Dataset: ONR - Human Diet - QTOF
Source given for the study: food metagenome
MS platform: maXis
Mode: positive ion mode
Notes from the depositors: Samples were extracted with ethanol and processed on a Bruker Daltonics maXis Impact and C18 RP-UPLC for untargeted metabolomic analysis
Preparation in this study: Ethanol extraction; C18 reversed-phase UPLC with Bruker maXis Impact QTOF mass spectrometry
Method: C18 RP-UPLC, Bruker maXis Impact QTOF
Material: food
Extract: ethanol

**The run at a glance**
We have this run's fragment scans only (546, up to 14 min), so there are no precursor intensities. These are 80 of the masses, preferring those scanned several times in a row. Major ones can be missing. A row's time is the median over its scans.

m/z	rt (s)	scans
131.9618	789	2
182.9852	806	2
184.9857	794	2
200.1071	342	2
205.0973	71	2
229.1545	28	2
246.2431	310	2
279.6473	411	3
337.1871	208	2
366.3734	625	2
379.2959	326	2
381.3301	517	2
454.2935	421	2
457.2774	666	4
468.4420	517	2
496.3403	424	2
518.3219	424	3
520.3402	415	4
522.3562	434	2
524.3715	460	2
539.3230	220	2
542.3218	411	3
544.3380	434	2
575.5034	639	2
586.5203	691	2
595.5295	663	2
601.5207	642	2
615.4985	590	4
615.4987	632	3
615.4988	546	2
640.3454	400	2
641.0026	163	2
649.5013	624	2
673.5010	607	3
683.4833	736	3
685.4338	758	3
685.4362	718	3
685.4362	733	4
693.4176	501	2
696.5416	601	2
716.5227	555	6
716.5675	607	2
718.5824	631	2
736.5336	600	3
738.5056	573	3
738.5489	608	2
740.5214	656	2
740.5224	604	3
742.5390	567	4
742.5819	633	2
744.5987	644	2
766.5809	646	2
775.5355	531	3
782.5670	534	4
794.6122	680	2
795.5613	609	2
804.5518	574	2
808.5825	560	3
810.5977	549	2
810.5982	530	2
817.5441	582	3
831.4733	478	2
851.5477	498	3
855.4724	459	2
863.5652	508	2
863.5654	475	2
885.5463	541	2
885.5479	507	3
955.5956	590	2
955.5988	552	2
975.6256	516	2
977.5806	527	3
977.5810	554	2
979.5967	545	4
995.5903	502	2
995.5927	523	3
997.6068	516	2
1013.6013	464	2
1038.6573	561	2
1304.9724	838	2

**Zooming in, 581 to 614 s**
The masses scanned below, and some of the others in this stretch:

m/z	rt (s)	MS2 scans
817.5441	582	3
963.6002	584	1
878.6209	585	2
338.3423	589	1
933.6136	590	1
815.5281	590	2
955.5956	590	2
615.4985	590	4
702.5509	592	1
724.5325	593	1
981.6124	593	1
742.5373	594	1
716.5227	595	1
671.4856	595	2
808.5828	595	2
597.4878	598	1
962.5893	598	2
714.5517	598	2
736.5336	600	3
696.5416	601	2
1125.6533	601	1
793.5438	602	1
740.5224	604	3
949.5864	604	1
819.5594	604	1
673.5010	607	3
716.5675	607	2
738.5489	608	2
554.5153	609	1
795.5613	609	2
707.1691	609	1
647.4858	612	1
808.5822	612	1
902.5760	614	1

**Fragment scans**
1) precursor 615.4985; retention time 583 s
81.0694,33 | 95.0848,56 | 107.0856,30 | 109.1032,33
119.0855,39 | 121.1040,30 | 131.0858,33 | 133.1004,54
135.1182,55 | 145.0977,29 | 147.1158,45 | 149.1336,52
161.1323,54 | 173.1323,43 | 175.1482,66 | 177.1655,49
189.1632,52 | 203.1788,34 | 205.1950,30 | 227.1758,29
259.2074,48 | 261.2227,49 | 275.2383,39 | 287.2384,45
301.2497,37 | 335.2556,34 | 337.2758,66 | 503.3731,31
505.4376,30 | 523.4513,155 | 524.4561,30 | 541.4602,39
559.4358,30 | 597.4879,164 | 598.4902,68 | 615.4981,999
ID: Likely formula C39H66O5 ([M+H]+, ion C39H67O5+). Likely class: Glycerolipids.
Peaks: 615.4981 = precursor; 597.4879 = C39H65O4+ (loss of H2O); 559.4358 = C35H59O5+ (loss of C4H8); 523.4513 = C36H59O2+ (loss of C3H8O3); 503.3731 = C31H51O5+ (loss of C8H16); 287.2384 = C20H31O+; 275.2383 = C19H31O+; 261.2227 = C18H29O+; 205.1950 = C15H25+; 203.1788 = C15H23+; 189.1632 = C14H21+; 175.1482 = C13H19+; 173.1323 = C13H17+; 161.1323 = C12H17+; 149.1336 = C11H17+; 131.0858 = C10H11+; 119.0855 = C9H11+; 107.0856 = C8H11+; 95.0848 = C7H11+; 81.0694 = C6H9+

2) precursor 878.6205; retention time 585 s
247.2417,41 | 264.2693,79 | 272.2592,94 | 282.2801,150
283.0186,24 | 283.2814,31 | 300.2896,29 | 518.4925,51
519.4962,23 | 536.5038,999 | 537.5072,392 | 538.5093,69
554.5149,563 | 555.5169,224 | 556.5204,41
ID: A weak lead: Hex2Cer 34:1;O3, C46H87NO14, [M+H]+.
Peaks: 554.5149 = C34H68NO4+; 536.5038 = C34H66NO3+; 518.4925 = C34H64NO2+; 282.2801 = C18H36NO+; 272.2592 = C16H34NO2+; 264.2693 = C18H34N+; 247.2417 = C18H31+

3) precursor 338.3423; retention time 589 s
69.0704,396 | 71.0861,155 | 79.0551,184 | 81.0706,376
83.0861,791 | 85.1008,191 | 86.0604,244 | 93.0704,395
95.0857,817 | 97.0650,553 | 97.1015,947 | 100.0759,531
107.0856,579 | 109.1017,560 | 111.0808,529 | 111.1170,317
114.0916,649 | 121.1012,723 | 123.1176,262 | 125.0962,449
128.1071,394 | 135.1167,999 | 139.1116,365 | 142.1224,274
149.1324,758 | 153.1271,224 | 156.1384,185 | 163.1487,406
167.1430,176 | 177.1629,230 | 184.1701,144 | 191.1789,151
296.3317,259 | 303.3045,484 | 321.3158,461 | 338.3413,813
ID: Likely formula C22H43NO ([M+H]+, ion C22H44NO+). Likely class: Fatty Acyls.
Peaks: 338.3413 = precursor; 321.3158 = C22H41O+ (loss of NH3); 303.3045 = C22H39+ (loss of H2O + NH3); 296.3317 = C20H42N+ (loss of C2H2O); 184.1701 = C11H22NO+ (loss of C11H22); 167.1430 = C11H19O+ (loss of C11H25N); 163.1487 = C12H19+; 156.1384 = C9H18NO+ (loss of C13H26); 153.1271 = C10H17O+ (loss of C12H27N); 149.1324 = C11H17+; 142.1224 = C8H16NO+ (loss of C14H28); 139.1116 = C9H15O+ (loss of C13H29N); 135.1167 = C10H15+; 128.1071 = C7H14NO+; 125.0962 = C8H13O+; 123.1176 = C9H15+; 121.1012 = C9H13+; 114.0916 = C6H12NO+; 111.1170 = C8H15+; 111.0808 = C7H11O+; 109.1017 = C8H13+; 107.0856 = C8H11+; 100.0759 = C5H10NO+; 97.1015 = C7H13+; 97.0650 = C6H9O+; 95.0857 = C7H11+; 93.0704 = C7H9+; 86.0604 = C4H8NO+; 85.1008 = C6H13+; 83.0861 = C6H11+; 81.0706 = C6H9+; 79.0551 = C6H7+; 71.0861 = C5H11+; 69.0704 = C5H9+

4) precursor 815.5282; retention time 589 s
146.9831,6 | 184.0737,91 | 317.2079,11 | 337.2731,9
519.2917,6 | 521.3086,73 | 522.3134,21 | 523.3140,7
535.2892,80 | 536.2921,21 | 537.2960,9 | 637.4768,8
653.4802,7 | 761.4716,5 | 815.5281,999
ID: Tentative composition C44H77N2NaO8P+. This ion alone may not settle the call.

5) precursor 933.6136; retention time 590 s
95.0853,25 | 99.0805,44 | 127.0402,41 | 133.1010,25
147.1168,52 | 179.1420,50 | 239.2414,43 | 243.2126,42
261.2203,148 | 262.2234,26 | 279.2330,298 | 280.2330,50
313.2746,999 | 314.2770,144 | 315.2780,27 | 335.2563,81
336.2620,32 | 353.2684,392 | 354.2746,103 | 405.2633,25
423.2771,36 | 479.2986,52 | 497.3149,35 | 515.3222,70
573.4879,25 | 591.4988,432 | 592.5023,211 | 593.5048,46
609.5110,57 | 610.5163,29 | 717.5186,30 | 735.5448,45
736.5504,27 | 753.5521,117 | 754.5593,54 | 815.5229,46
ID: Losses from the precursor: C6H12O6 to 753.5521. By mass alone: 147.1168 C11H15+. No formula scored well. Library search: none.

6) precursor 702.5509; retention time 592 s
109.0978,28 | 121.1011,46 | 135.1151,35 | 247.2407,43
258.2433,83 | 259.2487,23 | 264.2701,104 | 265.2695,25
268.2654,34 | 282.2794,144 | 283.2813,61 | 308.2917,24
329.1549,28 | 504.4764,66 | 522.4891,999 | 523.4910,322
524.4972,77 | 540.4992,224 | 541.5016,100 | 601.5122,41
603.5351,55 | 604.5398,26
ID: A weak lead: HexCer 33:1;O3, C39H75NO9, [M+H]+.
Peaks: 540.4992 = C33H66NO4+ (loss of C6H10O5); 522.4891 = C33H64NO3+ (loss of C6H12O6); 282.2794 = C18H36NO+; 264.2701 = C18H34N+; 258.2433 = C15H32NO2+; 121.1011 = C9H13+

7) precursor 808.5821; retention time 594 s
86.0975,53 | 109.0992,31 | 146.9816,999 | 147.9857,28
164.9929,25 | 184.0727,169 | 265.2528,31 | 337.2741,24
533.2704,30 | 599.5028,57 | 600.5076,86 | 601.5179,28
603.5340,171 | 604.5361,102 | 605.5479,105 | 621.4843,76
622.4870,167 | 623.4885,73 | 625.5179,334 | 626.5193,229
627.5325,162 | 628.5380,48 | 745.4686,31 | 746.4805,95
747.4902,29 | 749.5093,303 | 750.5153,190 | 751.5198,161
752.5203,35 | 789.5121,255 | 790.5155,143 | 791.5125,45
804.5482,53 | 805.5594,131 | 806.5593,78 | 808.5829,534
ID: The ion is C44H84NNaO8P+. Likely class: Glycerophospholipids.
Peaks: 808.5829 = precursor; 749.5093 = C41H75NaO8P+ (loss of C3H9N); 627.5325 = C39H72NaO4+ (loss of C5H12NO4P); 621.4843 = C34H70O7P+ (loss of C10H14NNaO); 605.5479 = C37H74NaO4+; 146.9816 = C2H5NaO4P+; 86.0975 = C5H12N+

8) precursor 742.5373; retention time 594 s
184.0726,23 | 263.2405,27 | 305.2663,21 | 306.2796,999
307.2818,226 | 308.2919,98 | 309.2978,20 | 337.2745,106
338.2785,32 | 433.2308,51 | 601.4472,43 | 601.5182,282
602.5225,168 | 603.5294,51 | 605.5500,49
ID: Likely formula C41H76NO8P ([M+H]+, ion C41H77NO8P+). Likely class: Glycerophospholipids.
Peaks: 605.5500 = C39H73O4+ (loss of C2H4NO4P); 601.5182 = C39H69O4+ (loss of C2H8NO4P); 337.2745 = C21H37O3+; 306.2796 = C20H36NO+

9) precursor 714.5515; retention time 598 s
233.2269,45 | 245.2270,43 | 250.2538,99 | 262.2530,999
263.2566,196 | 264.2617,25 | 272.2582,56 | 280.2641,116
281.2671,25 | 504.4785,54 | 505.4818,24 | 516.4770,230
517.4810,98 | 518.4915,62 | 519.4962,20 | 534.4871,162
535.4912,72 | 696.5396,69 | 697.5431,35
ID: A weak lead: HexCer 34:2;O3, C40H75NO9, [M+H]+.
Peaks: 696.5396 = C40H74NO8+ (loss of H2O); 534.4871 = C34H64NO3+ (loss of C6H12O6); 516.4770 = C34H62NO2+ (loss of C6H14O7); 504.4785 = C33H62NO2+; 280.2641 = C18H34NO+; 272.2582 = C16H34NO2+; 262.2530 = C18H32N+; 250.2538 = C17H32N+; 245.2270 = C18H29+; 233.2269 = C17H29+

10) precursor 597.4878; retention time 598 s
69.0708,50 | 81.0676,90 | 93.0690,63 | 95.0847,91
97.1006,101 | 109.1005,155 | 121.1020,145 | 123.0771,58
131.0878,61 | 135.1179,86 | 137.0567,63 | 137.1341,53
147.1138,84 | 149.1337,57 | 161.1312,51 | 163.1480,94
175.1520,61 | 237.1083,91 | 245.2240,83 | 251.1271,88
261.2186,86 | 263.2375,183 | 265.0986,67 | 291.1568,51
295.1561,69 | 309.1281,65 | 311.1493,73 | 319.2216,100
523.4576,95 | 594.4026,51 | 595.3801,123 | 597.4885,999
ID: Tentative composition C39H65O4+.

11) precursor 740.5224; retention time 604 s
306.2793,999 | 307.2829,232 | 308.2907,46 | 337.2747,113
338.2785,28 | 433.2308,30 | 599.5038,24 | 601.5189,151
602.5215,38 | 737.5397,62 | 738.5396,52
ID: Likely formula C41H74NO8P ([M+H]+, ion C41H75NO8P+). Likely class: Glycerophospholipids.
Peaks: 601.5189 = C39H69O4+ (loss of C2H6NO4P); 337.2747 = C21H37O3+; 306.2793 = C20H36NO+

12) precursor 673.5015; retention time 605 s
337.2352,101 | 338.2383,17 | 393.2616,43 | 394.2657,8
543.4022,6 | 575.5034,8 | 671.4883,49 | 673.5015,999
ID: Tentative composition C39H70NaO7+.
Peaks: 673.5015 = precursor; 543.4022 = C32H56NaO5+ (loss of C7H14O2); 393.2616 = C21H38NaO5+; 337.2352 = C18H34NaO4+

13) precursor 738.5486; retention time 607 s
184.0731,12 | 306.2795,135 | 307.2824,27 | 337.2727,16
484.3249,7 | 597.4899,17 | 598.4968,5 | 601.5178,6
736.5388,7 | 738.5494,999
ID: Lipid HexCer 34:1;O3 (C40H77NO9, [M+Na]+); chains and positions are not fixed. This ion alone may not settle the call.
Peaks: 738.5494 = precursor; 597.4899 = C39H65O4+; 484.3249 = C24H47NNaO7+; 337.2727 = C19H38NaO3+; 306.2795 = C20H36NO+

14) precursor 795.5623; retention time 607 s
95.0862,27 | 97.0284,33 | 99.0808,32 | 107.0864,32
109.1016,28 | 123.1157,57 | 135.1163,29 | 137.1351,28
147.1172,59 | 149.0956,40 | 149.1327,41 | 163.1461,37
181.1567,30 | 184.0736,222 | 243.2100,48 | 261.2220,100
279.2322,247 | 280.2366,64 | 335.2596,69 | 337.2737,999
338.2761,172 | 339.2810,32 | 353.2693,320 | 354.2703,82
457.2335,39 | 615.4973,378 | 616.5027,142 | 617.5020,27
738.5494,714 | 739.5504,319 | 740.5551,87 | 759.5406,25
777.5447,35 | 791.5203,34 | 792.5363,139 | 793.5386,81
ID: A weak lead: PC 36:6, C44H76NO8P, [M+NH4]+. This scan alone may not settle the call.
Peaks: 353.2693 = C21H37O4+; 337.2737 = C21H37O3+; 335.2596 = C21H35O3+; 279.2322 = C18H31O2+; 261.2220 = C18H29O+; 184.0736 = C5H15NO4P+; 149.1327 = C11H17+; 147.1172 = C11H15+

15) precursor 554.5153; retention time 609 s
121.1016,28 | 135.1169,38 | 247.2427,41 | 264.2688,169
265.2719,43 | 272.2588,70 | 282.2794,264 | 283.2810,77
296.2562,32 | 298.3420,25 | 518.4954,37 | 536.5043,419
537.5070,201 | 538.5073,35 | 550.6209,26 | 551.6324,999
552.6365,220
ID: The ion is C34H68NO4+. Some main peaks are unassigned, so the spectrum may be mixed.

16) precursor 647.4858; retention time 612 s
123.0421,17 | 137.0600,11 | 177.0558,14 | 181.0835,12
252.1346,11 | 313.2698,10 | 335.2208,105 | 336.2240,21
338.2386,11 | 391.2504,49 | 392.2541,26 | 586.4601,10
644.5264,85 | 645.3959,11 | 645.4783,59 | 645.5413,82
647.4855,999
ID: Tentative composition C37H68NaO7+. This scan alone may not settle the call.

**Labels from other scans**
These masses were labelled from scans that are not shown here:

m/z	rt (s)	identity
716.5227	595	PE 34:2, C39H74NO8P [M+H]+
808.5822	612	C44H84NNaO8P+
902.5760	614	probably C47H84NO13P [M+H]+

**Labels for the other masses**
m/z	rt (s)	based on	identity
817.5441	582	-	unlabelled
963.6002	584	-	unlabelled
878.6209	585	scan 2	tentatively Hex2Cer 34:1;O3, C46H87NO14 [M+H]+
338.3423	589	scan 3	probably C22H43NO [M+H]+
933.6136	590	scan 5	unlabelled
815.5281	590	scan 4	tentatively C44H77N2NaO8P+
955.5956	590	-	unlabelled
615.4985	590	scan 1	probably C39H66O5 [M+H]+
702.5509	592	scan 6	tentatively HexCer 33:1;O3, C39H75NO9 [M+H]+
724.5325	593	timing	probably [M+Na]+ of the molecule that gives 702.5509 (tentatively HexCer 33:1;O3)
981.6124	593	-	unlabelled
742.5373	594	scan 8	probably C41H76NO8P [M+H]+
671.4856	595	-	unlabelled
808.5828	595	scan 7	C44H84NNaO8P+
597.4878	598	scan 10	tentatively C39H65O4+
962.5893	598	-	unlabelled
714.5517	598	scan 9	tentatively HexCer 34:2;O3, C40H75NO9 [M+H]+
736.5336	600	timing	probably [M+Na]+ of the molecule that gives 714.5517 (tentatively HexCer 34:2;O3)
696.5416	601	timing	probably [M+H-H2O]+ of the molecule that gives 714.5517 (tentatively HexCer 34:2;O3)
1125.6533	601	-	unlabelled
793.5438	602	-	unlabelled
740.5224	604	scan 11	probably C41H74NO8P [M+H]+
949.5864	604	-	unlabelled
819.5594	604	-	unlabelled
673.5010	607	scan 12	tentatively C39H70NaO7+
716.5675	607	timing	probably [M+H]+ of the molecule that gives 738.5489 (likely HexCer 34:1;O3)
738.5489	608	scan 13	likely HexCer 34:1;O3, C40H77NO9 [M+Na]+
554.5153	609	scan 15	probably C34H68NO4+ (the spectrum may be mixed)
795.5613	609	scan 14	tentatively PC 36:6, C44H76NO8P [M+NH4]+
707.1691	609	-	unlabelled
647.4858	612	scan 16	tentatively C37H68NaO7+

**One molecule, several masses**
- At 592 s, 2 masses probably come from one molecule, tentatively HexCer 33:1;O3 (C39H75NO9): 702.5509 [M+H]+ and 724.5325 [M+Na]+.
- At 598 s, 3 masses probably come from one molecule, tentatively HexCer 34:2;O3 (C40H75NO9): 714.5517 [M+H]+, 736.5336 [M+Na]+ and 696.5416 [M+H-H2O]+.
- At 608 s, 2 masses probably come from one molecule, likely HexCer 34:1;O3 (C40H77NO9): 738.5489 [M+Na]+ and 716.5675 [M+H]+.